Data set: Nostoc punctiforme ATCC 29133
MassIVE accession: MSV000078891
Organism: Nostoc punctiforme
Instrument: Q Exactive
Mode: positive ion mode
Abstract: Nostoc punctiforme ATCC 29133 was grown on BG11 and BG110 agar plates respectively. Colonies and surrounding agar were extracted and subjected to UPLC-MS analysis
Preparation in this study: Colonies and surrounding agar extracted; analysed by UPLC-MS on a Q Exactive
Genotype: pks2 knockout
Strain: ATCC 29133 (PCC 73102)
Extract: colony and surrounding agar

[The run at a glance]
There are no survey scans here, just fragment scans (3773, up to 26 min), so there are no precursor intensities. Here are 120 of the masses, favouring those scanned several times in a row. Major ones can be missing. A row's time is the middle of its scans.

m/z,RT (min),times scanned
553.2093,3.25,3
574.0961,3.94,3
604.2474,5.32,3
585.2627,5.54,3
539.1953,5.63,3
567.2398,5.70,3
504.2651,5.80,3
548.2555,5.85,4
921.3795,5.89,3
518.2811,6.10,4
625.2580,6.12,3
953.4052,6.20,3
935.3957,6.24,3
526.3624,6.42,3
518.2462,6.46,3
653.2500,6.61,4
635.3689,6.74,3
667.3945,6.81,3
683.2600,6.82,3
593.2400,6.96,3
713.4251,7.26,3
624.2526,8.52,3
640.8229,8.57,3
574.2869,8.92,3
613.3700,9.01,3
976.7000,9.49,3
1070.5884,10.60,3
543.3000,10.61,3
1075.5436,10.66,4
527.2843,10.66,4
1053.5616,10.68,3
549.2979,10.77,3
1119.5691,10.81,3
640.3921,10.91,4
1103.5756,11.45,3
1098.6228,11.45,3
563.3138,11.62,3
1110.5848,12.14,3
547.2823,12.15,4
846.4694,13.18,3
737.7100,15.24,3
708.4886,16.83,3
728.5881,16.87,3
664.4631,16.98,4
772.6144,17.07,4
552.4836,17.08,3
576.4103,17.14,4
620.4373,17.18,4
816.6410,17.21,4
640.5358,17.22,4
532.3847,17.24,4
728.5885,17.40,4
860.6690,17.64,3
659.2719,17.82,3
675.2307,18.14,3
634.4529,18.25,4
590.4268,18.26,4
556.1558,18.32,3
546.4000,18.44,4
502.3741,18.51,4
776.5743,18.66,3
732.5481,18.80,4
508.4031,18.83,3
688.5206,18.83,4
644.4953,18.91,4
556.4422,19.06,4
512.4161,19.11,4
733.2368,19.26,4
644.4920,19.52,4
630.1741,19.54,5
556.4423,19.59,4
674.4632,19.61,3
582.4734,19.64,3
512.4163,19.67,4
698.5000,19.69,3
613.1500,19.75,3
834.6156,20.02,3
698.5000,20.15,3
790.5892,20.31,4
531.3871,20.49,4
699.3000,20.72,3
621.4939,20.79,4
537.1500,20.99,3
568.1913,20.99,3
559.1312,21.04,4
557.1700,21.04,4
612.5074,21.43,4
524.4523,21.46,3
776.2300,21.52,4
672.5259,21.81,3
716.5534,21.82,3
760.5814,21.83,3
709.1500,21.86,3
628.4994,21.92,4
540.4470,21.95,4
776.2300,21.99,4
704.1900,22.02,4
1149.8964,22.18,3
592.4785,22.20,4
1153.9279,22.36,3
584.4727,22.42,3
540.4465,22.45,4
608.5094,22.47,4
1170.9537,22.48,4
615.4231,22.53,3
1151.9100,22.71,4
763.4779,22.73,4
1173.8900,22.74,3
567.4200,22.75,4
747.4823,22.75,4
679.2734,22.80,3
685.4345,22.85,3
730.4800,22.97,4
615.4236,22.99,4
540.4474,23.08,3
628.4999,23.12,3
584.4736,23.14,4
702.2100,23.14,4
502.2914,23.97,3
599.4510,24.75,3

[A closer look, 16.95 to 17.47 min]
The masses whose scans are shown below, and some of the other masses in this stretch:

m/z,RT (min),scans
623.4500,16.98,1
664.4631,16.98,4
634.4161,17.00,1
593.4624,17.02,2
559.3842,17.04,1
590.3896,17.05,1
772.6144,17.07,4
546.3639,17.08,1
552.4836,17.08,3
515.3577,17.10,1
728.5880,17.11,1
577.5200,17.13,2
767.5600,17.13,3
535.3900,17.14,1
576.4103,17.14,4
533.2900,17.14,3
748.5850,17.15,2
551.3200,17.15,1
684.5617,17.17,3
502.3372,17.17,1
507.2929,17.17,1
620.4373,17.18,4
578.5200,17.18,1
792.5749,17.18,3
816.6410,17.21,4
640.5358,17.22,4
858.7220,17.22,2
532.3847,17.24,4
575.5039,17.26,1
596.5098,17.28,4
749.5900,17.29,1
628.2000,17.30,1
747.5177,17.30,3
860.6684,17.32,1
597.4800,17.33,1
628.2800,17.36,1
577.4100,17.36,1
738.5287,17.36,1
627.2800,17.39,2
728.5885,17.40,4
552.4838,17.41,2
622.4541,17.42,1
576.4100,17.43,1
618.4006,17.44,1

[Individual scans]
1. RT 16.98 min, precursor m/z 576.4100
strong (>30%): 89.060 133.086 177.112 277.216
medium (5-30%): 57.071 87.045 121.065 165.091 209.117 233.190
Tentatively Anapoe-X-114, CC(C)(C)CC(C)(C)c1ccc(OCCOCCOCCOCCOCCOCCOCCOCCO)cc1 (C30H54O9, [M+NH4]+). Confidence 0.53.
Possible structures for C30H54O9 [M+NH4]+ (probability): 0.53 Anapoe-X-114, CC(C)(C)CC(C)(C)c1ccc(OCCOCCOCCOCCOCCOCCOCCOCCO)cc1; 0.11 CCCCCCCCc1ccc(OCCOCCOCCOCCOCCOCCOCCOCCO)cc1; 0.36 other
Peak formulas, by exact mass: 57.071: C4H9+; 87.045: C4H7O2+; 89.060: C4H9O2+; 121.065: C8H9O+; 133.086: C6H13O3+; 165.091: C10H13O2+; 177.112: C8H17O4+; 209.117: C12H17O3+; 233.190: C16H25O+; 277.216: C18H29O2+

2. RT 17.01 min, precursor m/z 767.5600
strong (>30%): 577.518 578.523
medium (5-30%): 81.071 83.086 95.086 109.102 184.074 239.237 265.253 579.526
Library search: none. Formula: undetermined. Small ions: 109.102 C8H13+, 95.086 C7H11+, 83.086 C6H11+, 81.071 C6H9+.

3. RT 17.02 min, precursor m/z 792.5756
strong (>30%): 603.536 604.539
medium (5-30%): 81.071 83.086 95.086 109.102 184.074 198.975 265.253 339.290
Best ion formula, uncertain: C42H83NO10P+. Confidence 0.89.
Peak formulas, by exact mass: 81.071: C6H9+; 83.086: C6H11+; 95.086: C7H11+; 109.102: C8H13+; 184.074: C5H15NO4P+; 265.253: C18H33O+; 339.290: C21H39O3+; 603.536: C39H71O4+

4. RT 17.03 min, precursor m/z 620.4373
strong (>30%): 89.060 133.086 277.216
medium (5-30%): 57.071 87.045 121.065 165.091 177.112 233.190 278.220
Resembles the [M+NH4]+ spectrum of Nonoxynol-9 (CCCCCCCCCc1ccc(OCCOCCOCCOCCOCCOCCOCCOCCOCCO)cc1, m/z 634.4525); the precursor differs by -CH2. Formula C32H58O10, [M+NH4]+. Probably one CH2 fewer (demethylated form or lower homolog); the site is not known. The formula is firmer than the structure.
Peak formulas, by exact mass: 57.071: C4H9+; 87.045: C4H7O2+; 89.060: C4H9O2+; 121.065: C8H9O+; 133.086: C6H13O3+; 165.091: C10H13O2+; 177.112: C8H17O4+; 233.190: C16H25O+; 277.216: C18H29O2+

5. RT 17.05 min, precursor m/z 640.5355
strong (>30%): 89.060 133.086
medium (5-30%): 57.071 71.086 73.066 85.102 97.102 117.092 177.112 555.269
Tentatively CCCCCCCCCCCCCCCCCCOCCOCCOCCOCCOCCOCCOCCOCCO or a related isomer (C34H70O9, [M+NH4]+). Confidence 0.61.
Peak formulas, by exact mass: 57.071: C4H9+; 71.086: C5H11+; 73.066: C4H9O+; 85.102: C6H13+; 97.102: C7H13+; 117.092: C6H13O2+

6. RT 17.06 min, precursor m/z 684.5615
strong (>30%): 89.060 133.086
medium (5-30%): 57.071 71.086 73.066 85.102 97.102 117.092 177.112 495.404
Tentatively CCCCCCCCCCCCCCCCCCOCCOCCOCCOCCOCCOCCOCCOCCOCCO or a related isomer (C36H74O10, [M+NH4]+). Confidence 0.54. Class: Organooxygen compounds.
Peak formulas, by exact mass: 57.071: C4H9+; 71.086: C5H11+; 73.066: C4H9O+; 85.102: C6H13+; 97.102: C7H13+; 117.092: C6H13O2+

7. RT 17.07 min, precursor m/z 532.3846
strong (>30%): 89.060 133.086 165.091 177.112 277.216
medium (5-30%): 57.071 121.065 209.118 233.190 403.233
Likely CC(C)(C)CC(C)(C)c1ccc(OCCOCCOCCOCCOCCOCCOCCO)cc1 (C28H50O8, [M+NH4]+). Confidence 0.78.
Possible structures for C28H50O8 [M+NH4]+ (probability): 0.78 CC(C)(C)CC(C)(C)c1ccc(OCCOCCOCCOCCOCCOCCOCCO)cc1; 0.22 other
Peak formulas, by exact mass: 57.071: C4H9+ from *C(C)(C)C; 121.065: C8H9O+; 165.091: C10H13O2+; 209.118: C12H17O3+; 233.190: C16H25O+ from *CCOc1ccc(C(C)(C)CC(C)(C)C)cc1; 277.216: C18H29O2+ from *CCOCCOc1ccc(C(C)(C)CC(C)(C)C)cc1; 403.233: C20H35O8+ from *c1ccc(OCCOCCOCCOCCOCCOCCOCCO)cc1

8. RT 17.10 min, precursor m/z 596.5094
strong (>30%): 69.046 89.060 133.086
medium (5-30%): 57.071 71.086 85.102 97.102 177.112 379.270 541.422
Tentatively CCCCCCCCCCCCCCCCCCOCCOCCOCCOCCOCCOCCOCCO or a related isomer (C32H66O8, [M+NH4]+). Confidence 0.52. Class: Organooxygen compounds.
Possible structures for C32H66O8 [M+NH4]+ (probability): 0.41 CCCCCCCCCCCCCCCCCCOCCOCCOCCOCCOCCOCCOCCO; 0.59 other
Peak formulas, by exact mass: 57.071: C4H9+; 71.086: C5H11+; 85.102: C6H13+; 97.102: C7H13+

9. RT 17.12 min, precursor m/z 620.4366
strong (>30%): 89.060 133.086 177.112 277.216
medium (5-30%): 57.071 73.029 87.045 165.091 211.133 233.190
Level 3: related to the [M+NH4]+ ion of Nonoxynol-9, CCCCCCCCCc1ccc(OCCOCCOCCOCCOCCOCCOCCOCCOCCO)cc1, with -CH2 (-14.0157 Da). Likely C32H58O10, observed as [M+NH4]+. Suggests one CH2 fewer (demethylated form or lower homolog). The formula is firmer than the structure.
Peak formulas, by exact mass: 57.071: C4H9+; 73.029: C3H5O2+; 87.045: C4H7O2+; 89.060: C4H9O2+; 133.086: C6H13O3+; 165.091: C10H13O2+; 177.112: C8H17O4+; 211.133: C12H19O3+; 233.190: C16H25O+; 277.216: C18H29O2+

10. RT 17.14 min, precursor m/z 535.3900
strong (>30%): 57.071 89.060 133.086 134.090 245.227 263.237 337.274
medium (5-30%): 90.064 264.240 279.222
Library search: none. Formula: undetermined. Small ions: 89.060 C4H9O2+, 57.071 C4H9+.

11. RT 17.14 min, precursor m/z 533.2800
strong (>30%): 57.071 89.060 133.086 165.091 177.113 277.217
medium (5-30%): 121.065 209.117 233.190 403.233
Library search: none. Formula: undetermined. Small ions: 89.060 C4H9O2+, 57.071 C4H9+.

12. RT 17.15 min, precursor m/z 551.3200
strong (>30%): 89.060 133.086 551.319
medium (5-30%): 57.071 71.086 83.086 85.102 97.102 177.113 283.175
Likely formula C28H48O9 ([M+Na]+, ion C28H48NaO9+). This ion alone may not settle the call. Confidence 0.88.
Peak formulas, by exact mass: 57.071: C4H9+; 71.086: C5H11+; 83.086: C6H11+; 85.102: C6H13+; 89.060: C4H9O2+; 97.102: C7H13+; 133.086: C6H13O3+; 177.113: C8H17O4+; 283.175: C12H27O7+; 551.319: C28H48NaO9+ (precursor)

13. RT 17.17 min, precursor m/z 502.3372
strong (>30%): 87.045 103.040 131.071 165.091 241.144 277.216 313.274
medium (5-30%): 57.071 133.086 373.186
Tentatively CC(C)(C)CC(C)(C)c1ccc(OCCOCCOCCOCCOCCOCC(=O)O)cc1 (C26H44O8, [M+NH4]+). Confidence 0.56.
Possible structures for C26H44O8 [M+NH4]+ (probability): 0.56 CC(C)(C)CC(C)(C)c1ccc(OCCOCCOCCOCCOCCOCC(=O)O)cc1; 0.12 CCCCCCCCc1ccc(OCCOCCOCCOCCOCCOCC(=O)O)cc1; 0.03 CCCCCC(C)(C)c1ccc(OCCOCCOCCOCCOCCOCC(=O)O)cc1; 0.29 other
Peak formulas, by exact mass: 57.071: C4H9+; 87.045: C4H7O2+; 103.040: C4H7O3+; 131.071: C6H11O3+; 133.086: C6H13O3+; 165.091: C10H13O2+; 241.144: C13H21O4+; 277.216: C18H29O2+; 313.274: C19H37O3+ loss of C7H11NO5; 373.186: C18H29O8+ loss of C8H19N

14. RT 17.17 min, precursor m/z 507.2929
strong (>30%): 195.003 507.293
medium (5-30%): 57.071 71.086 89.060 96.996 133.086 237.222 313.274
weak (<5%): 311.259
Comes out with scan 13, and together they fit one molecule, C26H44O8, as [M+NH4]+ there and [M+Na]+ here. That would make the ion C26H44NaO8+.
Peak formulas, by exact mass: 57.071: C4H9+; 71.086: C5H11+; 89.060: C4H9O2+; 133.086: C6H13O3+; 313.274: C19H37O3+ loss of C7H7NaO5; 507.293: C26H44NaO8+ (precursor)

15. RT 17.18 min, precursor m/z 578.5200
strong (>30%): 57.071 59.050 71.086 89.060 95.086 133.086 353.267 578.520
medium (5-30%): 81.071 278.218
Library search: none. Formula: undetermined. Small ions: 95.086 C7H11+, 89.060 C4H9O2+, 81.071 C6H9+, 71.086 C5H11+, 59.050 C3H7O+, 57.071 C4H9+.

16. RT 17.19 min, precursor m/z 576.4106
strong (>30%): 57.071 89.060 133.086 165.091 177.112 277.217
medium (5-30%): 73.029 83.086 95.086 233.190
Likely formula C30H54O9 ([M+NH4]+, ion C30H58NO9+). Confidence 0.93.
Possible structures for C30H54O9 [M+NH4]+ (probability): 0.20 Anapoe-X-114, CC(C)(C)CC(C)(C)c1ccc(OCCOCCOCCOCCOCCOCCOCCOCCO)cc1; 0.07 CCCCCCCCc1ccc(OCCOCCOCCOCCOCCOCCOCCOCCO)cc1; 0.73 other
Peak formulas, by exact mass: 57.071: C4H9+; 73.029: C3H5O2+; 83.086: C6H11+; 89.060: C4H9O2+; 95.086: C7H11+; 133.086: C6H13O3+; 165.091: C10H13O2+; 177.112: C8H17O4+; 233.190: C16H25O+; 277.217: C18H29O2+

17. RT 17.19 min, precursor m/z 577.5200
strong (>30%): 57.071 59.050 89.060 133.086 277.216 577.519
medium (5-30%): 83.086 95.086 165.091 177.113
Best ion formula, uncertain: C37H69O4+.
Peak formulas, by exact mass: 57.071: C4H9+; 59.050: C3H7O+; 83.086: C6H11+; 95.086: C7H11+; 165.091: C10H13O2+; 277.216: C18H29O2+; 577.519: C37H69O4+ (precursor)

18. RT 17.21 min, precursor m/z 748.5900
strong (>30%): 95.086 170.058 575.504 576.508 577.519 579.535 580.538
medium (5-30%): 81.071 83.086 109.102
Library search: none. Formula: undetermined. Small ions: 109.102 C8H13+, 95.086 C7H11+, 83.086 C6H11+, 81.071 C6H9+.

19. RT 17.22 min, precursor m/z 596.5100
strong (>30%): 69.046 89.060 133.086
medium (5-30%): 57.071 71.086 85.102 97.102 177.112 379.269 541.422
Tentatively CCCCCCCCCCCCCCCCCCOCCOCCOCCOCCOCCOCCOCCO or a related isomer (C32H66O8, [M+NH4]+). Confidence 0.52. Class: Organooxygen compounds.
Possible structures for C32H66O8 [M+NH4]+ (probability): 0.41 CCCCCCCCCCCCCCCCCCOCCOCCOCCOCCOCCOCCOCCO; 0.59 other
Peak formulas, by exact mass: 57.071: C4H9+; 71.086: C5H11+; 85.102: C6H13+; 97.102: C7H13+

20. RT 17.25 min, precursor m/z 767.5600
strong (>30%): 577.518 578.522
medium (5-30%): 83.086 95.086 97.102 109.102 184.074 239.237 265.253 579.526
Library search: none. Formula: undetermined. Small ions: 109.102 C8H13+, 97.102 C7H13+, 95.086 C7H11+, 83.086 C6H11+.

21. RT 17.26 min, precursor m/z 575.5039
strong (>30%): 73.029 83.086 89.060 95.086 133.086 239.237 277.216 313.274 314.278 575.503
Best ion formula, uncertain: C37H67O4+.
Peak formulas, by exact mass: 73.029: C3H5O2+; 83.086: C6H11+; 95.086: C7H11+; 239.237: C16H31O+; 277.216: C18H29O2+; 313.274: C19H37O3+; 575.503: C37H67O4+ (precursor)

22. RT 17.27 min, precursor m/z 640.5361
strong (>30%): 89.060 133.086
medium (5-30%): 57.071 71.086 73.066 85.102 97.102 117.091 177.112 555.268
Tentatively CCCCCCCCCCCCCCCCCCOCCOCCOCCOCCOCCOCCOCCOCCO or a related isomer (C34H70O9, [M+NH4]+). Confidence 0.56. Class: Organooxygen compounds. This scan alone may not settle the call.
Peak formulas, by exact mass: 57.071: C4H9+; 71.086: C5H11+; 73.066: C4H9O+; 85.102: C6H13+; 97.102: C7H13+; 117.091: C6H13O2+

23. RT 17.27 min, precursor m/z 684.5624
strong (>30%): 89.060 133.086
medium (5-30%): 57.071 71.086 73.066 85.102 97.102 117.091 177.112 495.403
Tentatively CCCCCCCCCCCCCCCCCCOCCOCCOCCOCCOCCOCCOCCOCCOCCO or a related isomer (C36H74O10, [M+NH4]+). Confidence 0.54. Class: Organooxygen compounds.
Peak formulas, by exact mass: 57.071: C4H9+; 71.086: C5H11+; 73.066: C4H9O+; 85.102: C6H13+; 97.102: C7H13+; 117.091: C6H13O2+

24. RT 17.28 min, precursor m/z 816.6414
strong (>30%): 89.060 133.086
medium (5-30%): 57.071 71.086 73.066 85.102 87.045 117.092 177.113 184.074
Likely formula C42H86O13 ([M+NH4]+, ion C42H90NO13+). Confidence 0.96. Class: Organooxygen compounds.
Peak formulas, by exact mass: 57.071: C4H9+; 71.086: C5H11+; 73.066: C4H9O+; 85.102: C6H13+; 87.045: C4H7O2+; 89.060: C4H9O2+; 117.092: C6H13O2+; 133.086: C6H13O3+; 177.113: C8H17O4+

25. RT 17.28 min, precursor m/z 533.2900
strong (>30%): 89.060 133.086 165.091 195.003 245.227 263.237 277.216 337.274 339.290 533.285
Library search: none. Formula: undetermined. Small ions: 89.060 C4H9O2+.

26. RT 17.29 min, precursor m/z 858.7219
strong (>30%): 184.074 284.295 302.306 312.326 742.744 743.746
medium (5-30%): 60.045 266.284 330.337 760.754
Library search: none. Formula: undetermined. Small ions: 60.045 C2H6NO+.

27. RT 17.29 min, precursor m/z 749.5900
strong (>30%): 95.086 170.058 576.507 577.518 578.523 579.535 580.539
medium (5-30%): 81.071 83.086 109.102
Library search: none. Candidate ion formulas, none certain: C40H81N2O10+ 0.17. Small ions: 109.102 C8H13+, 95.086 C7H11+, 83.086 C6H11+, 81.071 C6H9+.

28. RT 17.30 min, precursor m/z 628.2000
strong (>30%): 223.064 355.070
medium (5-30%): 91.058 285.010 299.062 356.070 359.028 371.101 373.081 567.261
Reads as siloxane background ion. Confidence 0.95.

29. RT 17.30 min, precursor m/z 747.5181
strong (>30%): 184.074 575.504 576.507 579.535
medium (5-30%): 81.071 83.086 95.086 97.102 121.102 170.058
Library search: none. Formula: undetermined. Small ions: 121.102 C9H13+, 97.102 C7H13+, 95.086 C7H11+, 83.086 C6H11+, 81.071 C6H9+.

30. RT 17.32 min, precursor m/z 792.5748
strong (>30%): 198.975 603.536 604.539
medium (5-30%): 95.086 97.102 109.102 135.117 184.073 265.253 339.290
Best ion formula, uncertain: C42H83NO10P+. Confidence 0.89. Class: Glycerophospholipids.
Peak formulas, by exact mass: 95.086: C7H11+; 97.102: C7H13+; 109.102: C8H13+; 135.117: C10H15+; 184.073: C5H15NO4P+; 265.253: C18H33O+; 339.290: C21H39O3+; 603.536: C39H71O4+

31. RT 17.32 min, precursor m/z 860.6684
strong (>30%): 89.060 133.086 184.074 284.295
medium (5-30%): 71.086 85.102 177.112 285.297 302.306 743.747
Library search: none. Formula: undetermined. Small ions: 89.060 C4H9O2+, 85.102 C6H13+, 71.086 C5H11+.

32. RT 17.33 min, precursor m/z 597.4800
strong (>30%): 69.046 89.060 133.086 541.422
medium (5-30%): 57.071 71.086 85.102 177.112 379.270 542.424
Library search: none. Formula: undetermined. Neutral losses: C4H8 to 541.422. Small ions: 89.060 C4H9O2+, 85.102 C6H13+, 71.086 C5H11+, 69.046 C3H5N2+, 57.071 C4H9+.

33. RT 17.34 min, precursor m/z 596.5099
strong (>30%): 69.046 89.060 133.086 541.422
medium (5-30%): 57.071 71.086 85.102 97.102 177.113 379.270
Tentatively CCCCCCCCCCCCCCCCCCOCCOCCOCCOCCOCCOCCOCCO or a related isomer (C32H66O8, [M+NH4]+). Confidence 0.52. Class: Organooxygen compounds.
Possible structures for C32H66O8 [M+NH4]+ (probability): 0.41 CCCCCCCCCCCCCCCCCCOCCOCCOCCOCCOCCOCCOCCO; 0.59 other
Peak formulas, by exact mass: 57.071: C4H9+; 71.086: C5H11+; 85.102: C6H13+; 97.102: C7H13+

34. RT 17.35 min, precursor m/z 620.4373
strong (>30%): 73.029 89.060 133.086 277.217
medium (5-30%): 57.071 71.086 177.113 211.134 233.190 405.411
Tentatively CCCCCCCCc1ccc(OCCOCCOCCOCCOCCOCCOCCOCCOCCO)cc1 or a related isomer (C32H58O10, [M+NH4]+). Confidence 0.51.
Possible structures for C32H58O10 [M+NH4]+ (probability): 0.31 CCCCCCCCc1ccc(OCCOCCOCCOCCOCCOCCOCCOCCOCCO)cc1; 0.25 Igepal CA, CC(C)(C)CC(C)(C)c1ccc(OCCOCCOCCOCCOCCOCCOCCOCCOCCO)cc1; 0.44 other
Peak formulas, by exact mass: 57.071: C4H9+; 71.086: C5H11+; 73.029: C3H5O2+; 89.060: C4H9O2+; 133.086: C6H13O3+; 177.113: C8H17O4+; 211.134: C12H19O3+; 233.190: C16H25O+; 277.217: C18H29O2+; 405.411: C28H53O+

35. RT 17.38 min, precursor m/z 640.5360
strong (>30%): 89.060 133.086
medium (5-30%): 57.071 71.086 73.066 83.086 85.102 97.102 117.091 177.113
Tentatively CCCCCCCCCCCCCCCCCCOCCOCCOCCOCCOCCOCCOCCOCCO or a related isomer (C34H70O9, [M+NH4]+). Confidence 0.61.
Peak formulas, by exact mass: 57.071: C4H9+; 71.086: C5H11+; 73.066: C4H9O+; 83.086: C6H11+; 85.102: C6H13+; 97.102: C7H13+; 117.091: C6H13O2+

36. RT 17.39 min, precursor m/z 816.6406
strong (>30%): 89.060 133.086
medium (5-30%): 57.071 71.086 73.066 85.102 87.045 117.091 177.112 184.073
Likely formula C42H86O13 ([M+NH4]+, ion C42H90NO13+). Confidence 0.97. Class: Organooxygen compounds.
Peak formulas, by exact mass: 57.071: C4H9+; 71.086: C5H11+; 73.066: C4H9O+; 85.102: C6H13+; 87.045: C4H7O2+; 89.060: C4H9O2+; 117.091: C6H13O2+; 133.086: C6H13O3+; 177.112: C8H17O4+

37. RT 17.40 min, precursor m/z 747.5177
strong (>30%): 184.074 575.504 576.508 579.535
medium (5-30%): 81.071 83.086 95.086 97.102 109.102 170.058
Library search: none. Formula: undetermined. Small ions: 109.102 C8H13+, 97.102 C7H13+, 95.086 C7H11+, 83.086 C6H11+, 81.071 C6H9+.

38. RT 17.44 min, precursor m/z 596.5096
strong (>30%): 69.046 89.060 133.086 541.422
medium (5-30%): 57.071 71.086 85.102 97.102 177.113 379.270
Tentatively CCCCCCCCCCCCCCCCCCOCCOCCOCCOCCOCCOCCOCCO or a related isomer (C32H66O8, [M+NH4]+). Confidence 0.52. Class: Organooxygen compounds.
Possible structures for C32H66O8 [M+NH4]+ (probability): 0.41 CCCCCCCCCCCCCCCCCCOCCOCCOCCOCCOCCOCCOCCO; 0.59 other
Peak formulas, by exact mass: 57.071: C4H9+; 71.086: C5H11+; 85.102: C6H13+; 97.102: C7H13+

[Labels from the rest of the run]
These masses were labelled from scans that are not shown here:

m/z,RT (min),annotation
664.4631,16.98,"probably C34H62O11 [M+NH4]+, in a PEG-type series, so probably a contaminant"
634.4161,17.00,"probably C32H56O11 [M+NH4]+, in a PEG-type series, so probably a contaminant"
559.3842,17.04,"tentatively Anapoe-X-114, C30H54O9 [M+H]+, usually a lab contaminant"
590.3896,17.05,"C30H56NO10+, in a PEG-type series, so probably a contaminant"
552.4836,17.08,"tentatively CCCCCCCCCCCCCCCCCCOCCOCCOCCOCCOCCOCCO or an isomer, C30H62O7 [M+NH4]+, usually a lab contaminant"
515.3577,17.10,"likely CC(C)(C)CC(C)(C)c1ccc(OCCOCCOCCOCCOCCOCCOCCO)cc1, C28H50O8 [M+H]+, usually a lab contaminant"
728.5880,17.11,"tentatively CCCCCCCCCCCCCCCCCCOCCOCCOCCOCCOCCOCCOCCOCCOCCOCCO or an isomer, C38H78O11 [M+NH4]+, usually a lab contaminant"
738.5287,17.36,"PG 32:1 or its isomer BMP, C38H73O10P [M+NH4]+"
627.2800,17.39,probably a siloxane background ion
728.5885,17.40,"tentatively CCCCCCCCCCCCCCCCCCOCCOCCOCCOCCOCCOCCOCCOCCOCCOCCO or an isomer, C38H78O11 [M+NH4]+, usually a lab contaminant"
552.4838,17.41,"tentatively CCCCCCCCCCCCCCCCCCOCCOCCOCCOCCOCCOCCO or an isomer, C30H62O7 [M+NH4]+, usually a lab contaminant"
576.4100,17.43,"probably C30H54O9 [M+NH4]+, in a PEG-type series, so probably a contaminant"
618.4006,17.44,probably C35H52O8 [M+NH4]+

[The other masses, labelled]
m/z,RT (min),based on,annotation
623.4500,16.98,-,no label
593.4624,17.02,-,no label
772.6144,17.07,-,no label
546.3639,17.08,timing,probably [M+NH4]+ of the molecule that gives 551.3200 (C28H48O9)
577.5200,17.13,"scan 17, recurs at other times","tentatively C37H69O4+ (perhaps background, or a peak's tail)"
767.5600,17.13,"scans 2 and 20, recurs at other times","no label (perhaps background, or a peak's tail)"
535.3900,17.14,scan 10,no label
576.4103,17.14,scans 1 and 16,"tentatively Anapoe-X-114, C30H54O9 [M+NH4]+, usually a lab contaminant"
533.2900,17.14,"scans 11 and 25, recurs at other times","no label (perhaps background, or a peak's tail)"
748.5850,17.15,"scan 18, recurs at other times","no label (perhaps background, or a peak's tail)"
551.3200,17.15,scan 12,probably C28H48O9 [M+Na]+
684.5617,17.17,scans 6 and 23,"tentatively CCCCCCCCCCCCCCCCCCOCCOCCOCCOCCOCCOCCOCCOCCOCCO or an isomer, C36H74O10 [M+NH4]+, usually a lab contaminant"
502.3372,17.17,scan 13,"tentatively CC(C)(C)CC(C)(C)c1ccc(OCCOCCOCCOCCOCCOCC(=O)O)cc1, C26H44O8 [M+NH4]+, usually a lab contaminant"
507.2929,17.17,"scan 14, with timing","probably [M+Na]+ of the molecule that gives 502.3372 (C26H44O8), usually a lab contaminant"
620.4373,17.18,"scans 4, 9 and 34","tentatively CCCCCCCCc1ccc(OCCOCCOCCOCCOCCOCCOCCOCCOCCO)cc1 or an isomer, C32H58O10 [M+NH4]+, usually a lab contaminant"
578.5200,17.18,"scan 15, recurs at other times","no label (perhaps background, or a peak's tail)"
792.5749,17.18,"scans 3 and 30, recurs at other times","tentatively C42H83NO10P+ (perhaps background, or a peak's tail)"
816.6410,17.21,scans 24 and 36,probably C42H86O13 [M+NH4]+
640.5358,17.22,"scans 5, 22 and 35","tentatively CCCCCCCCCCCCCCCCCCOCCOCCOCCOCCOCCOCCOCCOCCO or an isomer, C34H70O9 [M+NH4]+, usually a lab contaminant"
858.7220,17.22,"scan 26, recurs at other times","no label (perhaps background, or a peak's tail)"
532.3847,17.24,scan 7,"likely CC(C)(C)CC(C)(C)c1ccc(OCCOCCOCCOCCOCCOCCOCCO)cc1, C28H50O8 [M+NH4]+, usually a lab contaminant"
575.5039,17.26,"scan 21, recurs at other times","tentatively C37H67O4+ (perhaps background, or a peak's tail)"
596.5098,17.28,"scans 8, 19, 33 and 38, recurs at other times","tentatively CCCCCCCCCCCCCCCCCCOCCOCCOCCOCCOCCOCCOCCO or an isomer, C32H66O8 [M+NH4]+, usually a lab contaminant (perhaps background, or a peak's tail)"
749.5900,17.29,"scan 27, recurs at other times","no label (perhaps background, or a peak's tail)"
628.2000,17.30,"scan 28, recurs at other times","probably a siloxane background ion (perhaps background, or a peak's tail)"
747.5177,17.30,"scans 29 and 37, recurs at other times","no label (perhaps background, or a peak's tail)"
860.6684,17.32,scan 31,no label
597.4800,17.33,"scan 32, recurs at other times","no label (perhaps background, or a peak's tail)"
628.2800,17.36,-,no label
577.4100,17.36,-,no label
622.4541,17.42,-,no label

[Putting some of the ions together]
- At 17.15 min, 2 masses probably come from one molecule, C28H48O9: 551.3200 [M+Na]+ and 546.3639 [M+NH4]+.
- At 17.17 min, 2 masses probably come from one molecule, tentatively CC(C)(C)CC(C)(C)c1ccc(OCCOCCOCCOCCOCCOCC(=O)O)cc1 (C26H44O8), usually a lab contaminant: 502.3372 [M+NH4]+ and 507.2929 [M+Na]+.